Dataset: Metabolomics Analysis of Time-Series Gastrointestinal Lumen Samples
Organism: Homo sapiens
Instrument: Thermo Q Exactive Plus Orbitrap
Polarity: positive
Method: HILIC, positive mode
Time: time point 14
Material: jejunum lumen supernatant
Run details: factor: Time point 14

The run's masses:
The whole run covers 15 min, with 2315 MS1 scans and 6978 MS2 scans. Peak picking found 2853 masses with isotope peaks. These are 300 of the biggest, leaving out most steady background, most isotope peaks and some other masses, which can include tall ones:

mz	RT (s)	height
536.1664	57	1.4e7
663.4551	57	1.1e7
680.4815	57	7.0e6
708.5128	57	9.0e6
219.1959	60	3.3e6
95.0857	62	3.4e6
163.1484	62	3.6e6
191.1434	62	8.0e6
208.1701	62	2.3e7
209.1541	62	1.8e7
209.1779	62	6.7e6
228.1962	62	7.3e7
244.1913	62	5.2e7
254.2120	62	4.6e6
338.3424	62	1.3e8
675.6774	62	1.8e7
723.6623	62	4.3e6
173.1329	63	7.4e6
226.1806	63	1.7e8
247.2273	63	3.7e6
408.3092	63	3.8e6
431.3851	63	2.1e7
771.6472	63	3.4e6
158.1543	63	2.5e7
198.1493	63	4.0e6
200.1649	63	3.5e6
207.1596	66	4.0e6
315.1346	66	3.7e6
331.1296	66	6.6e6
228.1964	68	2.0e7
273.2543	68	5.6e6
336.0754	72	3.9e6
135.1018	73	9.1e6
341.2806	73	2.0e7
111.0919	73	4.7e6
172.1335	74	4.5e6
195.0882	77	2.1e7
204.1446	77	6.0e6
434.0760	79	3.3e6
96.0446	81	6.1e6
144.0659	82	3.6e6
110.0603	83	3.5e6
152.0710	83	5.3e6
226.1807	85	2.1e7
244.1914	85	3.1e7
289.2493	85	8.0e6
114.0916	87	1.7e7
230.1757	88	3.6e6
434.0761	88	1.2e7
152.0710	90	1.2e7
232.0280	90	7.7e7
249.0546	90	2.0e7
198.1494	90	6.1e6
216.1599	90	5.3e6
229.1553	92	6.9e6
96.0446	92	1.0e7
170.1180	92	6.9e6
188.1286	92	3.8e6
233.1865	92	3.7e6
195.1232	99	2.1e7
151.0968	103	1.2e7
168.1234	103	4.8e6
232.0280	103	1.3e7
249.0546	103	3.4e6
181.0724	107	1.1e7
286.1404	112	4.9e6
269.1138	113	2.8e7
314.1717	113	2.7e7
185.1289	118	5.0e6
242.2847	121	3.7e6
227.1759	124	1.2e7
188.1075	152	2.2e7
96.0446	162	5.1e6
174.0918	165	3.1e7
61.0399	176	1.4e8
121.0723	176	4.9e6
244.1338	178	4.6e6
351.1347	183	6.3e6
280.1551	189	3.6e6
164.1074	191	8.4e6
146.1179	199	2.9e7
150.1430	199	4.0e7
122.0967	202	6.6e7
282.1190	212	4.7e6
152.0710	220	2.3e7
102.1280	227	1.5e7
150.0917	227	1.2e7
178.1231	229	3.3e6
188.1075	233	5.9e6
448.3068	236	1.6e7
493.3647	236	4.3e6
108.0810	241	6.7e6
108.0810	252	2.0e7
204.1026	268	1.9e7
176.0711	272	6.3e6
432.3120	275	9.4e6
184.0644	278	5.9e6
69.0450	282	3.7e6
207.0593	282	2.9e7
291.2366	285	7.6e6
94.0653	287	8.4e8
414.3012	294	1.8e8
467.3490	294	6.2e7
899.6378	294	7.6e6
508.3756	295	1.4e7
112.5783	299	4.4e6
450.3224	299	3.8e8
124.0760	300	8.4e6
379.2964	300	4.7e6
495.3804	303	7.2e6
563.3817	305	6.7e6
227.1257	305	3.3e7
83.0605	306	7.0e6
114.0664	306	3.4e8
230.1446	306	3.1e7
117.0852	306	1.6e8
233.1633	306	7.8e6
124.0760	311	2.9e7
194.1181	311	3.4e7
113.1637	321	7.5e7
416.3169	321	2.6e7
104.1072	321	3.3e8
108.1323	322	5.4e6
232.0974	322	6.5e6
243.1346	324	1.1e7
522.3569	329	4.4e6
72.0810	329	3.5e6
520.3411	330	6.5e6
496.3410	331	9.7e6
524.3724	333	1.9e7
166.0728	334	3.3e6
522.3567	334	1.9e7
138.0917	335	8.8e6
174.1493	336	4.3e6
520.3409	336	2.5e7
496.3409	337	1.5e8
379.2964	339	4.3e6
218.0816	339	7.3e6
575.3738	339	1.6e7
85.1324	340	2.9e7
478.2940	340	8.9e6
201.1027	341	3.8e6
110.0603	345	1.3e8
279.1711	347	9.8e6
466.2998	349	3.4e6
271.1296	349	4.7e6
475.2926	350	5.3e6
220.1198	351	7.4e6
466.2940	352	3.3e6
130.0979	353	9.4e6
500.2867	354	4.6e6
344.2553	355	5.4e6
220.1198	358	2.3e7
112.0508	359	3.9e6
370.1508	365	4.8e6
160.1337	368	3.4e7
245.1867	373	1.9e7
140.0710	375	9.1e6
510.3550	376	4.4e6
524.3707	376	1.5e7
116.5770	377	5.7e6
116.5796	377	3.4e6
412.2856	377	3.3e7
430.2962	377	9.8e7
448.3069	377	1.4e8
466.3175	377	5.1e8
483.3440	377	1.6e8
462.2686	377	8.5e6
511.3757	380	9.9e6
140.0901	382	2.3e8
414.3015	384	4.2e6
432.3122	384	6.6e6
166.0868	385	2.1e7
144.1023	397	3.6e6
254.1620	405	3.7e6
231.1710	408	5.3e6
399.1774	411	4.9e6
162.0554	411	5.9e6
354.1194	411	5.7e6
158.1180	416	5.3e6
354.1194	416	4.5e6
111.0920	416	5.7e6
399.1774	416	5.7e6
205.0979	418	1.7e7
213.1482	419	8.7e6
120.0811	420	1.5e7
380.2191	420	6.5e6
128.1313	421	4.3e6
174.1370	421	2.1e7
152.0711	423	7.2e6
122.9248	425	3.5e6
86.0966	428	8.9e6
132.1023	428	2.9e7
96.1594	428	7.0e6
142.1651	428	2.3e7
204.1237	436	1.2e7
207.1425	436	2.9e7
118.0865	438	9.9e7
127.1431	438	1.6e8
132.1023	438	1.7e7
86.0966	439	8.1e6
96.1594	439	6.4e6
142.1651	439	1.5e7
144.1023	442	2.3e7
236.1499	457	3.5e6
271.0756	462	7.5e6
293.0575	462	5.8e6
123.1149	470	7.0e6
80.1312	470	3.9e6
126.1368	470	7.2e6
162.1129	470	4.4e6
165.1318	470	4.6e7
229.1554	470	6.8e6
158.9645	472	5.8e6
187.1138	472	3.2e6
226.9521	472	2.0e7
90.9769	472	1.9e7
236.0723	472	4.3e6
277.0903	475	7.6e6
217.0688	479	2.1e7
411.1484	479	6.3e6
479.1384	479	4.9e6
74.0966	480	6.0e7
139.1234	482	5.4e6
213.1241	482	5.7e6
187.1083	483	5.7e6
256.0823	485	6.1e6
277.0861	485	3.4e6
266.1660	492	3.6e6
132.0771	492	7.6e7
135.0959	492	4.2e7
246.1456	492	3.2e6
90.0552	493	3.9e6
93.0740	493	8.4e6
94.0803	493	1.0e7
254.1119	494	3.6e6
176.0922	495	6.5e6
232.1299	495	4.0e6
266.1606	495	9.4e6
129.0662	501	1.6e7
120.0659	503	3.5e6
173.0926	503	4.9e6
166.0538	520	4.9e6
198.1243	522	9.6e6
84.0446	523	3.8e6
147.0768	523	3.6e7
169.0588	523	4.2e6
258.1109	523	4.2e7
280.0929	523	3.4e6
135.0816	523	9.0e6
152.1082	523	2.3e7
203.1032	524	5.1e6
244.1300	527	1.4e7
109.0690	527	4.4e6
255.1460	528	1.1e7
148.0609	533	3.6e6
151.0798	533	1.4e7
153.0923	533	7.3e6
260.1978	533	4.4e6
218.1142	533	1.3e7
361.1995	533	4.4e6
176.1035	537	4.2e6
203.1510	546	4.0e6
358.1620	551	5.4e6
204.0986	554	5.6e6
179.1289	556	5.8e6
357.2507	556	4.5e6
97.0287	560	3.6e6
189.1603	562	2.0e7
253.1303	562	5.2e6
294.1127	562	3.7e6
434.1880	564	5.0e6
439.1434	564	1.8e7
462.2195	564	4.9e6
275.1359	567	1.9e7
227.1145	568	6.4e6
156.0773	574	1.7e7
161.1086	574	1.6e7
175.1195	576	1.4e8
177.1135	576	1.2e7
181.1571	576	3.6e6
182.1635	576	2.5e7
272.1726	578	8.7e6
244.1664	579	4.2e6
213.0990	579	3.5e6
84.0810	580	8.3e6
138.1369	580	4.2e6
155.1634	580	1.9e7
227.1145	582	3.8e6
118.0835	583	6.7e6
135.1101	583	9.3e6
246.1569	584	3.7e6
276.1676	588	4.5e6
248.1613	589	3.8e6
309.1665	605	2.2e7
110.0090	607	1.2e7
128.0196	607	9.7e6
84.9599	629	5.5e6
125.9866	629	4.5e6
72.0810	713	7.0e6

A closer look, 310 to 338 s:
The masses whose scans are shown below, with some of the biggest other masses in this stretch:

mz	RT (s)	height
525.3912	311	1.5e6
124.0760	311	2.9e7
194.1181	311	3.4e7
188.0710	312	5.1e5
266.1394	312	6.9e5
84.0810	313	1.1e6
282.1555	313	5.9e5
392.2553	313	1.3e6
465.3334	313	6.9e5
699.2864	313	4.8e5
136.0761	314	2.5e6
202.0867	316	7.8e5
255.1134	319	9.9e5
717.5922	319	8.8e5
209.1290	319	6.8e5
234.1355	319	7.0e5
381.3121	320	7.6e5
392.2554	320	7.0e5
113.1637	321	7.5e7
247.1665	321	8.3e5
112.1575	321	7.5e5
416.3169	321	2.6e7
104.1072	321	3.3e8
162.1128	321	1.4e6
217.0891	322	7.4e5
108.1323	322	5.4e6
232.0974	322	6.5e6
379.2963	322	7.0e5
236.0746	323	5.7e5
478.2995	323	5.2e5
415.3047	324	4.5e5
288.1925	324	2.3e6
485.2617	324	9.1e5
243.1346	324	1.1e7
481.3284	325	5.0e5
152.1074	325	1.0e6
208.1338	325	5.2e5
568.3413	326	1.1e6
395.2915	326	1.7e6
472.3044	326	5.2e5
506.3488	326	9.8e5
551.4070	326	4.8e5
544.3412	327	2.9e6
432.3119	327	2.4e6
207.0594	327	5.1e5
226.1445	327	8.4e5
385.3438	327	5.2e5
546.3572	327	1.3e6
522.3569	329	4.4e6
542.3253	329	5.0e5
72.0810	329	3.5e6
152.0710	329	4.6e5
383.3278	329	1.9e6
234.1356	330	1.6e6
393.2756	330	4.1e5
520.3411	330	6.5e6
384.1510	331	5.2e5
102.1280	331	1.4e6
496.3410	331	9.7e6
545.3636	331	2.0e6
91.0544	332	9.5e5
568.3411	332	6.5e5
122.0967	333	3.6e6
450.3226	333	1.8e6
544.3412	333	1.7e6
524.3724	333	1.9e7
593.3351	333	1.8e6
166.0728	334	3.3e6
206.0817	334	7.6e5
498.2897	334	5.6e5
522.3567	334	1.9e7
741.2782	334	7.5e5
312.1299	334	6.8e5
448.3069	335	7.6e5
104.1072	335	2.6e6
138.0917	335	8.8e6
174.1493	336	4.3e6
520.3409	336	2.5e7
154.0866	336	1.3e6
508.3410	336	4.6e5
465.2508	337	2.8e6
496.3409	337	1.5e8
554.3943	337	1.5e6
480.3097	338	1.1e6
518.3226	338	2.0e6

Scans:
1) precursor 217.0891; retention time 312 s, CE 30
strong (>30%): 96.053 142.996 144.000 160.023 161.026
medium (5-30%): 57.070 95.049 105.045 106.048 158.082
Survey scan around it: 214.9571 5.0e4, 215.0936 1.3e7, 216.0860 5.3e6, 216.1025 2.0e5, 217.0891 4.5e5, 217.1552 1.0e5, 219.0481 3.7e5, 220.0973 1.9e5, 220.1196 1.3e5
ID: Probably not a sample metabolite as such: magnesium adduct ion, MgC4H16N3O4Na+.

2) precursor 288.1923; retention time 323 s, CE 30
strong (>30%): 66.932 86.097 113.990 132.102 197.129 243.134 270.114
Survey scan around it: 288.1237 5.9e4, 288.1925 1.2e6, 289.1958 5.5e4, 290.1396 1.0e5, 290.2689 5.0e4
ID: Ion formula C13H26N3O4+; adduct and structure open.
Peak assignments:
  243.134 C11H19N2O4+ loss of C2H7N
  197.129 C10H17N2O2+ loss of C3H9NO2
  132.102 C6H14NO2+
  86.097 C5H12N+

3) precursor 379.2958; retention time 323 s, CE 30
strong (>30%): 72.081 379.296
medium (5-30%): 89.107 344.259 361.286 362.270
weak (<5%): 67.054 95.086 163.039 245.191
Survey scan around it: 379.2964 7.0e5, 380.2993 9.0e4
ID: Ion C22H39N2O3+, likely [M+H]+ of C22H38N2O3; structure open.
Peak assignments:
  379.296 C22H39N2O3+ precursor
  362.270 C22H36NO3+ loss of NH3
  361.286 C22H37N2O2+ loss of H2O
  344.259 C22H34NO2+ loss of H2O + NH3
  245.191 C17H25O+
  163.039 C9H7O3+
  95.086 C7H11+
  89.107 C4H13N2+
  72.081 C4H10N+
  67.054 C5H7+

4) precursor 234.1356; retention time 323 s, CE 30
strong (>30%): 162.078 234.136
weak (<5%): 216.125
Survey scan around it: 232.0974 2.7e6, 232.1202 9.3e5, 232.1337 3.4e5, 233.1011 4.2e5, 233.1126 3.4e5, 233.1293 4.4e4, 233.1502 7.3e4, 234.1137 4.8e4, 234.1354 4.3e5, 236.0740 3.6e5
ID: Ion formula C11H16N5O+; adduct and structure open.
Peak assignments:
  234.136 C11H16N5O+ precursor
  216.125 C11H14N5+ loss of H2O
  162.078 C7H8N5+ loss of C4H8O

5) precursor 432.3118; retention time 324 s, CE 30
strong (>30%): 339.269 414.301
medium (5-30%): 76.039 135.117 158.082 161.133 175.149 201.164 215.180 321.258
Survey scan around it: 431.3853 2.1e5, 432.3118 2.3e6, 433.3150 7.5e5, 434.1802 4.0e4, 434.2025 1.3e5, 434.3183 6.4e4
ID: Ion formula C26H42NO4+; adduct and structure open.
Peak assignments:
  414.301 C26H40NO3+ loss of H2O
  339.269 C24H35O+ loss of C2H7NO3
  321.258 C24H33+
  215.180 C16H23+
  201.164 C15H21+
  175.149 C13H19+
  161.133 C12H17+
  158.082 C7H12NO3+
  135.117 C10H15+
  76.039 C2H6NO2+

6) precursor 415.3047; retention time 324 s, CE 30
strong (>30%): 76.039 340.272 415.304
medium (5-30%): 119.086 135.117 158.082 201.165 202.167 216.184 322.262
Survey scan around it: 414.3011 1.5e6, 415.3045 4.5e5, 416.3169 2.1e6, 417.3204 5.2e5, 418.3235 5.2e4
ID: Mass differences fit C2H5NO2 to 340.272. Small ions: 158.082 C7H12NO3+, 135.117 C10H15+, 119.086 C9H11+, 76.039 C2H6NO2+.

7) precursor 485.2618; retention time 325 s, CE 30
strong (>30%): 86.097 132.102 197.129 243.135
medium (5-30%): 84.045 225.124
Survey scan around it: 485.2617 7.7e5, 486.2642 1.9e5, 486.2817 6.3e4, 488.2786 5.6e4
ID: Best ion formula, uncertain: C22H37N4O8+.
Peak assignments:
  243.135 C11H19N2O4+
  225.124 C11H17N2O3+
  197.129 C10H17N2O2+
  132.102 C6H14NO2+
  86.097 C5H12N+
  84.045 C4H6NO+

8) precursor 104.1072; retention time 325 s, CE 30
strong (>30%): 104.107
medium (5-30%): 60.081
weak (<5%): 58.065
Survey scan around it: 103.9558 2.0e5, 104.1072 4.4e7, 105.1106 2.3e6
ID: [M]+ of C5H14NO: Choline, C[N+](C)(C)CCO.
Peak assignments:
  104.107 C5H14NO+ precursor
  60.081 C3H10N+ protonated trimethylamine
  58.065 C3H8N+ dimethyliminium
Structure candidates for C5H14NO [M]+, most likely first:
  Choline, C[N+](C)(C)CCO: 0.93
  none of these: 0.07

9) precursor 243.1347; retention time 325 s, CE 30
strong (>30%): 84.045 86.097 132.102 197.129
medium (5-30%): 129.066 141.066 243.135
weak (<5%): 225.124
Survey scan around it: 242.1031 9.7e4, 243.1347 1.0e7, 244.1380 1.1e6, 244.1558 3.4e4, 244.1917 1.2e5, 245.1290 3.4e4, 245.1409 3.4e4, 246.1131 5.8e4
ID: Ion formula C11H19N2O4+; adduct and structure open. Likely class: Carboxylic acids and derivatives. May be an in-source fragment.
Peak assignments:
  243.135 C11H19N2O4+ precursor
  225.124 C11H17N2O3+ loss of H2O
  197.129 C10H17N2O2+ loss of CH2O2
  141.066 C6H9N2O2+
  132.102 C6H14NO2+
  129.066 C5H9N2O2+
  86.097 C5H12N+
  84.045 C4H6NO+

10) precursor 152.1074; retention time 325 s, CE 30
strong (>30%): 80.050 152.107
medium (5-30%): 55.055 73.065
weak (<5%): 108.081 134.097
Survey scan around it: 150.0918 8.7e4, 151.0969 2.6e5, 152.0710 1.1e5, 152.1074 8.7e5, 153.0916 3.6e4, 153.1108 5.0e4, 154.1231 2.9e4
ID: Ion formula C9H14NO+; adduct and structure open. Likely class: Pyridines and derivatives.
Peak assignments:
  152.107 C9H14NO+ precursor
  134.097 C9H12N+ loss of H2O
  108.081 C7H10N+ loss of C2H4O
  80.050 C5H6N+ loss of C4H8O
  73.065 C4H9O+ loss of C5H5N
  55.055 C4H7+ loss of C5H7NO

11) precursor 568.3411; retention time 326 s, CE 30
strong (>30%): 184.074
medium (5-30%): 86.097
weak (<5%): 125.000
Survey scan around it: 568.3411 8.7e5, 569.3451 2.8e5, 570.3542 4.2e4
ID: Ion formula C30H51NO7P+; adduct and structure open.
Peak assignments:
  184.074 C5H15NO4P+
  125.000 C2H6O4P+
  86.097 C5H12N+

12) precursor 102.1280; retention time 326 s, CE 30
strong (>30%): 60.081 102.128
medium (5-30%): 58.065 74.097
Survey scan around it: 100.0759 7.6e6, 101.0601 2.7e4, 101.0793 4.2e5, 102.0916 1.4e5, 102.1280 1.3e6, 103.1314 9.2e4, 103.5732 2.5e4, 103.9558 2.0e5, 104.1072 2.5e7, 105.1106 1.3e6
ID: Ion formula C6H16N+; adduct and structure open.
Peak assignments:
  102.128 C6H16N+ precursor
  74.097 C4H12N+ loss of C2H4
  60.081 C3H10N+ loss of C3H6
  58.065 C3H8N+ loss of C3H8

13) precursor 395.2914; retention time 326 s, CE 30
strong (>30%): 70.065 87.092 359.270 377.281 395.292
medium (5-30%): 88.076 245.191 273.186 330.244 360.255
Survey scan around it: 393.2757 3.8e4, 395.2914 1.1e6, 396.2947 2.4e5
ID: Ion C22H39N2O4+, likely [M+H]+ of C22H38N2O4; structure open.
Peak assignments:
  395.292 C22H39N2O4+ precursor
  377.281 C22H37N2O3+ loss of H2O
  360.255 C22H34NO3+ loss of H2O + NH3
  359.270 C22H35N2O2+ loss of 2 H2O
  330.244 C21H32NO2+
  245.191 C17H25O+
  88.076 C4H10NO+
  87.092 C4H11N2+
  70.065 C4H8N+

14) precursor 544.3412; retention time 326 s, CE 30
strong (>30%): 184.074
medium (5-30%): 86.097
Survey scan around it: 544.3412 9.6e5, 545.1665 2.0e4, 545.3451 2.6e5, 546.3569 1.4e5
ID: A weak lead: LPC 20:4, C28H50NO7P, [M+H]+.
Peak assignments:
  184.074 C5H15NO4P+
  86.097 C5H12N+

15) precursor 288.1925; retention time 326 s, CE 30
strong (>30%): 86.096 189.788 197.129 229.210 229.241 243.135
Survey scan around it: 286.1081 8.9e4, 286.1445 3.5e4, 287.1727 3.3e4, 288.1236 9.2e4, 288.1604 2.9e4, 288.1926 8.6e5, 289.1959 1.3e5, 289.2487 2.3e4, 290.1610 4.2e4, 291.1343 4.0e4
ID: Ion formula C13H26N3O4+; adduct and structure open.
Peak assignments:
  243.135 C11H19N2O4+ loss of C2H7N
  197.129 C10H17N2O2+ loss of C3H9NO2
  86.096 C5H12N+

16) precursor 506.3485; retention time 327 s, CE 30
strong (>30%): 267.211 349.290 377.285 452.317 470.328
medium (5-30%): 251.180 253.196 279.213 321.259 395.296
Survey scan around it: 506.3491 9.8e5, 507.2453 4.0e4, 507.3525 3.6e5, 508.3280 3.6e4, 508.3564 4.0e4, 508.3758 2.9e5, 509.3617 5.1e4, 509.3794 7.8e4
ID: Ion C29H48NO6+, likely [M+H]+ of C29H47NO6; structure open.
Peak assignments:
  470.328 C29H44NO4+ loss of 2 H2O
  452.317 C29H42NO3+ loss of 3 H2O
  395.296 C27H39O2+
  377.285 C27H37O+
  349.290 C26H37+
  267.211 C20H27+
  253.196 C19H25+
  251.180 C19H23+

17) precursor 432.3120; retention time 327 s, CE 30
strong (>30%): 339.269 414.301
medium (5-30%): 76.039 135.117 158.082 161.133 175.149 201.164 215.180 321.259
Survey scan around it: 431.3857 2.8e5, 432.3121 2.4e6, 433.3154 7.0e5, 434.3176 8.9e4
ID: Ion formula C26H42NO4+; adduct and structure open.
Peak assignments:
  414.301 C26H40NO3+ loss of H2O
  339.269 C24H35O+ loss of C2H7NO3
  321.259 C24H33+
  215.180 C16H23+
  201.164 C15H21+
  175.149 C13H19+
  161.133 C12H17+
  158.082 C7H12NO3+
  135.117 C10H15+
  76.039 C2H6NO2+

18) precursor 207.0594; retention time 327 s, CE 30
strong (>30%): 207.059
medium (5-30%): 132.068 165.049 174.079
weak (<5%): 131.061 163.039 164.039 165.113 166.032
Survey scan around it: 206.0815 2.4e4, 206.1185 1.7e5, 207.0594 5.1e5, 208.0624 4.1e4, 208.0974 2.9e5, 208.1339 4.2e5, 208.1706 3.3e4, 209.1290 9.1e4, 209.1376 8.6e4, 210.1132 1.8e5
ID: Ion C10H11N2OS+, likely [M+H]+ of C10H10N2OS; structure open.
Peak assignments:
  207.059 C10H11N2OS+ precursor
  174.079 C10H10N2O+•
  166.032 C8H8NOS+ loss of C2H3N
  165.049 C8H9N2S+ loss of C2H2O
  132.068 C8H8N2+•
  131.061 C8H7N2+ loss of C2H4OS

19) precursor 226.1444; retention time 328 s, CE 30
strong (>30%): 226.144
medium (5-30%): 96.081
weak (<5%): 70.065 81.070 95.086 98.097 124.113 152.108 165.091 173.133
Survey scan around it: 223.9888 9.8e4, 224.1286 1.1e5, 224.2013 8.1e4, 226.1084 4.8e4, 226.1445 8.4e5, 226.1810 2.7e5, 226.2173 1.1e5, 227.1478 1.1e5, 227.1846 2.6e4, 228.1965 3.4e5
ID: Ion formula C12H20NO3+; adduct and structure open.
Peak assignments:
  226.144 C12H20NO3+ precursor
  165.091 C10H13O2+ loss of C2H7NO
  152.108 C9H14NO+ loss of C3H6O2
  124.113 C8H14N+
  98.097 C6H12N+
  96.081 C6H10N+
  95.086 C7H11+
  81.070 C6H9+
  70.065 C4H8N+

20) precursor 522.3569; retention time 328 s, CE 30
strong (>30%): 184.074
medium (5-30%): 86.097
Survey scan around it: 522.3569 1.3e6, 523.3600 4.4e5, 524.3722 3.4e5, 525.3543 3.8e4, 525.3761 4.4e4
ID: Ion formula C26H53NO7P+; adduct and structure open.
Peak assignments:
  184.074 C5H15NO4P+
  86.097 C5H12N+

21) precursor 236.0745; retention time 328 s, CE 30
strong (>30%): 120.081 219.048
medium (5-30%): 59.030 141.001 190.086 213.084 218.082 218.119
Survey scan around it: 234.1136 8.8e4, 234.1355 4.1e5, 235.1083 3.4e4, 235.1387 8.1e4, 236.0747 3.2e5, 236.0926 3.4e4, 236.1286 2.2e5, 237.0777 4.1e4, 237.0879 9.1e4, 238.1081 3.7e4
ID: Ion formula C12H14NO2S+; adduct and structure open.
Peak assignments:
  219.048 C12H11O2S+ loss of NH3
  190.086 C11H12NO2+ loss of CH2S
  141.001 C6H5O2S+ loss of C6H9N

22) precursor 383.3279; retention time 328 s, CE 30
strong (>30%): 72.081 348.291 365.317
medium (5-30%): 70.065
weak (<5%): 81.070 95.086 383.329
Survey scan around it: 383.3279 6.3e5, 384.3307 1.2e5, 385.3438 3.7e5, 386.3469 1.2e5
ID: Ion C22H43N2O3+, likely [M+H]+ of C22H42N2O3; structure open.
Peak assignments:
  383.329 C22H43N2O3+ precursor
  365.317 C22H41N2O2+ loss of H2O
  348.291 C22H38NO2+ loss of H2O + NH3
  95.086 C7H11+
  81.070 C6H9+
  72.081 C4H10N+
  70.065 C4H8N+

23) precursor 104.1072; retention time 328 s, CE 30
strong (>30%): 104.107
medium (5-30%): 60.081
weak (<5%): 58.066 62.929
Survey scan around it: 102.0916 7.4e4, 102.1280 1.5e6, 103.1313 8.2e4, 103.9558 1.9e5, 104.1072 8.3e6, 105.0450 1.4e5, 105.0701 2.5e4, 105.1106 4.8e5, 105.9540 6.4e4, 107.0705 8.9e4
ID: [M]+ of C5H14NO: Choline, C[N+](C)(C)CCO.
Peak assignments:
  104.107 C5H14NO+ precursor
  60.081 C3H10N+ protonated trimethylamine
  58.066 C3H8N+ dimethyliminium
Structure candidates for C5H14NO [M]+, most likely first:
  Choline, C[N+](C)(C)CCO: 0.92
  none of these: 0.08

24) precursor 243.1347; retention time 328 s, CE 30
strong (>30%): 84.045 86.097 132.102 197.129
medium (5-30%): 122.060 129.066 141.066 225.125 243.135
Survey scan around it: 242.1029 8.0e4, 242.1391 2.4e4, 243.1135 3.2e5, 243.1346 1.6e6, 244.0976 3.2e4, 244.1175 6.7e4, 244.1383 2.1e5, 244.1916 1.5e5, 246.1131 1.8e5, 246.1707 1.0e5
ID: Ion formula C11H19N2O4+; adduct and structure open. May be an in-source fragment.
Peak assignments:
  243.135 C11H19N2O4+ precursor
  225.125 C11H17N2O3+ loss of H2O
  197.129 C10H17N2O2+ loss of CH2O2
  141.066 C6H9N2O2+
  132.102 C6H14NO2+
  129.066 C5H9N2O2+
  122.060 C7H8NO+
  86.097 C5H12N+
  84.045 C4H6NO+

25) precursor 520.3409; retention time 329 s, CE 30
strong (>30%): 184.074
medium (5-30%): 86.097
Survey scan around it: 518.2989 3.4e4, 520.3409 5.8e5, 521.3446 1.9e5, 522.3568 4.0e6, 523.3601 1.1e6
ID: Ion C26H51NO7P+, likely [M+H]+ of C26H50NO7P; structure open.
Peak assignments:
  184.074 C5H15NO4P+
  86.097 C5H12N+

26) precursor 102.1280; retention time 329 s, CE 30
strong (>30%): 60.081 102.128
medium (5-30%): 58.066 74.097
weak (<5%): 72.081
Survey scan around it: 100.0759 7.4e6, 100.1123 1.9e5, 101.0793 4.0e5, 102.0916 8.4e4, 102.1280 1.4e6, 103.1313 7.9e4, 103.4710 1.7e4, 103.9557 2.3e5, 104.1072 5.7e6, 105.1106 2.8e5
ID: Ion formula C6H16N+; adduct and structure open. Likely class: Organonitrogen compounds.
Peak assignments:
  102.128 C6H16N+ precursor
  74.097 C4H12N+ loss of C2H4
  72.081 C4H10N+ loss of C2H6
  60.081 C3H10N+ loss of C3H6
  58.066 C3H8N+ loss of C3H8

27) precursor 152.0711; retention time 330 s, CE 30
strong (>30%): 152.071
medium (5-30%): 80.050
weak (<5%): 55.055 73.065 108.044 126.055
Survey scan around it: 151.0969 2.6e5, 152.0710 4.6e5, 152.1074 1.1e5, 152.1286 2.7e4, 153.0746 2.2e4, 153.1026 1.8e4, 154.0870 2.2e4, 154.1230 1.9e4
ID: Ion formula C8H10NO2+; adduct and structure open.
Peak assignments:
  152.071 C8H10NO2+ precursor
  126.055 C6H8NO2+ loss of C2H2
  108.044 C6H6NO+ loss of C2H4O
  80.050 C5H6N+ loss of C3H4O2
  55.055 C4H7+ loss of C4H3NO2

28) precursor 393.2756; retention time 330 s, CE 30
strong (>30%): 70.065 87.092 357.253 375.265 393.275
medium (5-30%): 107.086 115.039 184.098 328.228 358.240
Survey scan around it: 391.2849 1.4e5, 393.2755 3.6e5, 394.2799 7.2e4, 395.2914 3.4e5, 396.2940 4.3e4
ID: Ion C22H37N2O4+, likely [M+H]+ of C22H36N2O4; structure open.
Peak assignments:
  393.275 C22H37N2O4+ precursor
  375.265 C22H35N2O3+ loss of H2O
  358.240 C22H32NO3+ loss of H2O + NH3
  328.228 C21H30NO2+
  184.098 C9H14NO3+
  115.039 C5H7O3+
  107.086 C8H11+
  87.092 C4H11N2+
  70.065 C4H8N+

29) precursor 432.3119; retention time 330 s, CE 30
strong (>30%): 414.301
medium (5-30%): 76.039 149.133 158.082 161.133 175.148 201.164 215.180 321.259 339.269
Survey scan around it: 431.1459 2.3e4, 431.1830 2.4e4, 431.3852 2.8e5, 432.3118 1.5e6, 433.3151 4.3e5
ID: Ion formula C26H42NO4+; adduct and structure open.
Peak assignments:
  414.301 C26H40NO3+ loss of H2O
  339.269 C24H35O+ loss of C2H7NO3
  321.259 C24H33+
  215.180 C16H23+
  201.164 C15H21+
  175.148 C13H19+
  161.133 C12H17+
  158.082 C7H12NO3+
  149.133 C11H17+
  76.039 C2H6NO2+

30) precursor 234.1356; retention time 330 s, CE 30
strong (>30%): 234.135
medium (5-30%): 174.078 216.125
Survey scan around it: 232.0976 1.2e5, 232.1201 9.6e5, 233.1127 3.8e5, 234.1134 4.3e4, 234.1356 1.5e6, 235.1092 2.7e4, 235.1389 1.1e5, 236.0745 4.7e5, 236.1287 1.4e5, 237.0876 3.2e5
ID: Ion C11H16N5O+, likely [M+H]+ of C11H15N5O; structure open.
Peak assignments:
  234.135 C11H16N5O+ precursor
  216.125 C11H14N5+ loss of H2O
  174.078 C8H8N5+ loss of C3H8O

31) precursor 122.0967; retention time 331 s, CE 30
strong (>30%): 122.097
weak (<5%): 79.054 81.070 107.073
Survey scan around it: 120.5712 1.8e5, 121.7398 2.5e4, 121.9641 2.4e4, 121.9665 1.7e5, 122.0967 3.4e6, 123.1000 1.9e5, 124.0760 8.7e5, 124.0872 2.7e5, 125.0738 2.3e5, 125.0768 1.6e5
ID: Ion formula C8H12N+; adduct and structure open.
Peak assignments:
  122.097 C8H12N+ precursor
  107.073 C7H9N+•
  81.070 C6H9+ loss of C2H3N
  79.054 C6H7+ loss of C2H5N

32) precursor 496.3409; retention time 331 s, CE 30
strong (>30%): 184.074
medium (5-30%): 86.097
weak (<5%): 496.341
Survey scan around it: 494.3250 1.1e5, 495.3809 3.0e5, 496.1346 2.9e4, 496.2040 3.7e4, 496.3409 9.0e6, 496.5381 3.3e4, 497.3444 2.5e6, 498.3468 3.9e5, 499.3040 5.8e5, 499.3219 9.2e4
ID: Ion formula C24H51NO7P+; adduct and structure open.
Peak assignments:
  496.341 C24H51NO7P+ precursor
  184.074 C5H15NO4P+
  86.097 C5H12N+

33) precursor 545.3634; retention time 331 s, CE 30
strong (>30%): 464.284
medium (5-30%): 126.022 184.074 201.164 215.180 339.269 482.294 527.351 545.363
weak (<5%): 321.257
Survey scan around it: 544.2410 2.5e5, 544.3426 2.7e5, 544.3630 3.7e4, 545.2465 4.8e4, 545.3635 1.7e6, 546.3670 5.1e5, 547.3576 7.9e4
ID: Tentatively CCOC1CCC2(C)C(C1)CC(O)C1C2CCC2(C)C(C(C)CCC(=O)NCCS(=O)(=O)O)CCC12 or a related isomer (C28H49NO6S, [M+NH4]+). Likely class: Steroids and steroid derivatives.
Peak assignments:
  545.363 C28H53N2O6S+ precursor
  482.294 C26H44NO5S+
  464.284 C26H42NO4S+
  321.257 C16H37N2O2S+
  215.180 C16H23+
  201.164 C15H21+
  126.022 C2H8NO3S+
Structure candidates for C28H49NO6S [M+NH4]+, most likely first:
  CCOC1CCC2(C)C(C1)CC(O)C1C2CCC2(C)C(C(C)CCC(=O)NCCS(=O)(=O)O)CCC12: 0.38
  CCOC1CC2CC(O)CCC2(C)C2CCC3(C)C(C(C)CCC(=O)NCCS(=O)(=O)O)CCC3C12: 0.25
  COC1CCC2(C)C(C1)CC(OC)C1C2CCC2(C)C(C(C)CCC(=O)NCCS(=O)(=O)O)CCC12: 0.08
  none of these: 0.29

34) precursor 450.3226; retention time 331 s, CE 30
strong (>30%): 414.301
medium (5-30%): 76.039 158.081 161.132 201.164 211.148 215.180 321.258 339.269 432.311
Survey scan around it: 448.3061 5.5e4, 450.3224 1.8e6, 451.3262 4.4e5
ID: Neutral formula C26H43NO5 ([M+H]+); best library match Glycoursodeoxycholic acid, SMILES CC(CCC(=O)NCC(=O)O)C1CCC2C3C(O)CC4CC(O)CCC4(C)C3CCC12C. The spectrum does not separate it from glycodeoxycholic acid (CC(CCC(=O)NCC(=O)O)C1CCC2C3CCC4CC(O)CCC4(C)C3CC(O)C12C).
Peak assignments:
  432.311 C26H42NO4+ loss of H2O
  414.301 C26H40NO3+ loss of 2 H2O
  339.269 C24H35O+
  321.258 C24H33+
  215.180 C16H23+
  211.148 C16H19+
  201.164 C15H21+
  161.132 C12H17+
  158.081 C7H12NO3+
  76.039 C2H6NO2+

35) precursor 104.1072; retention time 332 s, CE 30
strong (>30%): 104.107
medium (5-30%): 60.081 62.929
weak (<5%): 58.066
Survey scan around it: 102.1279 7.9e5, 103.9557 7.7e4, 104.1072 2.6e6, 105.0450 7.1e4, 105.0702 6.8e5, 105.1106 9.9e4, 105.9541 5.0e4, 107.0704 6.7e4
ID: Ion formula C5H14NO+; adduct and structure open. May be an in-source fragment.
Peak assignments:
  104.107 C5H14NO+ precursor
  60.081 C3H10N+ loss of C2H4O
  58.066 C3H8N+ loss of C2H6O

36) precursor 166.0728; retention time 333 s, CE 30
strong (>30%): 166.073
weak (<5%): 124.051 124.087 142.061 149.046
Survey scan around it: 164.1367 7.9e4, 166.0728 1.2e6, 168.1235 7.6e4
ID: Ion C6H8N5O+, likely [M+H]+ of C6H7N5O; structure open.
Peak assignments:
  166.073 C6H8N5O+ precursor
  149.046 C6H5N4O+ loss of NH3
  124.051 C5H6N3O+ loss of CH2N2
Structure candidates for C6H7N5O [M+H]+, most likely first:
  7-MeG, Cn1cnc2nc(N)nc(O)c21: 0.50
  9-Methylguanine, Cn1cnc2c(O)nc(N)nc21: 0.09
  none of these: 0.41

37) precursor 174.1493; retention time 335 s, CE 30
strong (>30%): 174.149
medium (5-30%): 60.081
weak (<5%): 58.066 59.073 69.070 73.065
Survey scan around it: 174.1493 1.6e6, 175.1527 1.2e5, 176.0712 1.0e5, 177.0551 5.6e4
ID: Ion formula C9H20NO2+; adduct and structure open.
Peak assignments:
  174.149 C9H20NO2+ precursor
  73.065 C4H9O+
  69.070 C5H9+
  60.081 C3H10N+
  58.066 C3H8N+

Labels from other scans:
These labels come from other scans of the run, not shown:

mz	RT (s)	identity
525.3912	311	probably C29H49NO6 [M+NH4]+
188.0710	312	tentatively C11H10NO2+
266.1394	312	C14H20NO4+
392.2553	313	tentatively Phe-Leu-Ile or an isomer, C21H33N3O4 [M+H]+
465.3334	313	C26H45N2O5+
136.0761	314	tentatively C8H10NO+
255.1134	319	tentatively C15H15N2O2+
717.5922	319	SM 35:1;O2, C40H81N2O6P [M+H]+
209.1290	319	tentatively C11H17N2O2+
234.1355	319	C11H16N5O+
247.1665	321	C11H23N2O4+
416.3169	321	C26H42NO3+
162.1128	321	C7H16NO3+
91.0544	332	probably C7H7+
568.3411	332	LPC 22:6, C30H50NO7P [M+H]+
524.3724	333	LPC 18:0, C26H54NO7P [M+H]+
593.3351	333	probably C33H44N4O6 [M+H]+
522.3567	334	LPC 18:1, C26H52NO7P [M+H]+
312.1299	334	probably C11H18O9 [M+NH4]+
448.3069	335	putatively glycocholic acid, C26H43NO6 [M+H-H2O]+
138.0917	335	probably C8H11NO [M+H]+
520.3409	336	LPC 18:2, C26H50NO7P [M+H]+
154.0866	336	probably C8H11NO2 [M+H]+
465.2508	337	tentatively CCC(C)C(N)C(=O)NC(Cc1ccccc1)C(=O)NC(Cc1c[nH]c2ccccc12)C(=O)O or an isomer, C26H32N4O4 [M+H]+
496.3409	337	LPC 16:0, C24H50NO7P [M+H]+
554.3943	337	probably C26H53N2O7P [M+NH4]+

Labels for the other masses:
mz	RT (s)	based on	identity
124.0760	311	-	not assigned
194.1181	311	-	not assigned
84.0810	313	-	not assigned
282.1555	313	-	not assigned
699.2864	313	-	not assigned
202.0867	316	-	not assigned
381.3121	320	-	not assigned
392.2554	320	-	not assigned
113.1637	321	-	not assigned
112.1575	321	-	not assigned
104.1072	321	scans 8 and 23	Choline, C5H14NO [M]+
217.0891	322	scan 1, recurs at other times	probably a magnesium adduct ion (perhaps background, or a peak's tail)
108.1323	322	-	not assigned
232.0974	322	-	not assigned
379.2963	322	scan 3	probably C22H38N2O3 [M+H]+
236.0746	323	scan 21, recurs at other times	C12H14NO2S+ (perhaps background, or a peak's tail)
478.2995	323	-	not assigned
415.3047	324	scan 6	not assigned
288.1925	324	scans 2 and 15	C13H26N3O4+
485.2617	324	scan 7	tentatively C22H37N4O8+
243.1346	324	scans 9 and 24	C11H19N2O4+
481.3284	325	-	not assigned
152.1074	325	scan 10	C9H14NO+
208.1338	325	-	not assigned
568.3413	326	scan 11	C30H51NO7P+
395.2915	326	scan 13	probably C22H38N2O4 [M+H]+
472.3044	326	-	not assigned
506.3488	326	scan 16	probably C29H47NO6 [M+H]+
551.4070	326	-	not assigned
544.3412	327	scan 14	tentatively LPC 20:4, C28H50NO7P [M+H]+
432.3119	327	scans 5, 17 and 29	C26H42NO4+
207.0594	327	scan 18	probably C10H10N2OS [M+H]+
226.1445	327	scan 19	C12H20NO3+
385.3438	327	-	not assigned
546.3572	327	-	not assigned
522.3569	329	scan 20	C26H53NO7P+
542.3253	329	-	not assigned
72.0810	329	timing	probably an in-source fragment of the molecule that gives 383.3278 (C22H42N2O3)
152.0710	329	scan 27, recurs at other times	C8H10NO2+ (perhaps background, or a peak's tail)
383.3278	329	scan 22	probably C22H42N2O3 [M+H]+
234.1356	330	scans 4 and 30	probably C11H15N5O [M+H]+
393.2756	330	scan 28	probably C22H36N2O4 [M+H]+
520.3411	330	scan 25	probably C26H50NO7P [M+H]+
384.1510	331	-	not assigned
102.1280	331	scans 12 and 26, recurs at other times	C6H16N+ (perhaps background, or a peak's tail)
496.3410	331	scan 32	C24H51NO7P+
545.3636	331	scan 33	tentatively CCOC1CCC2(C)C(C1)CC(O)C1C2CCC2(C)C(C(C)CCC(=O)NCCS(=O)(=O)O)CCC12 or an isomer, C28H49NO6S [M+NH4]+
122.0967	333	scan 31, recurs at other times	C8H12N+ (perhaps background, or a peak's tail)
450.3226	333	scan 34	putatively Glycoursodeoxycholic acid or an isomer, C26H43NO5 [M+H]+
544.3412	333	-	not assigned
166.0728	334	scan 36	probably C6H7N5O [M+H]+
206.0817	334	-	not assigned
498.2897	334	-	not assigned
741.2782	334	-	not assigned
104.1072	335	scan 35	C5H14NO+
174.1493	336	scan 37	C9H20NO2+
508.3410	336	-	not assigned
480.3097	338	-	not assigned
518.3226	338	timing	probably [M+Na]+ of the molecule that gives 496.3409 (LPC 16:0)

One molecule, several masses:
- At 329 s, 2 masses probably come from one molecule, C22H42N2O3: 383.3278 [M+H]+ and 72.0810 fragment.
- At 337 s, 2 masses probably come from one molecule, LPC 16:0 (C24H50NO7P): 496.3409 [M+H]+ and 518.3226 [M+Na]+.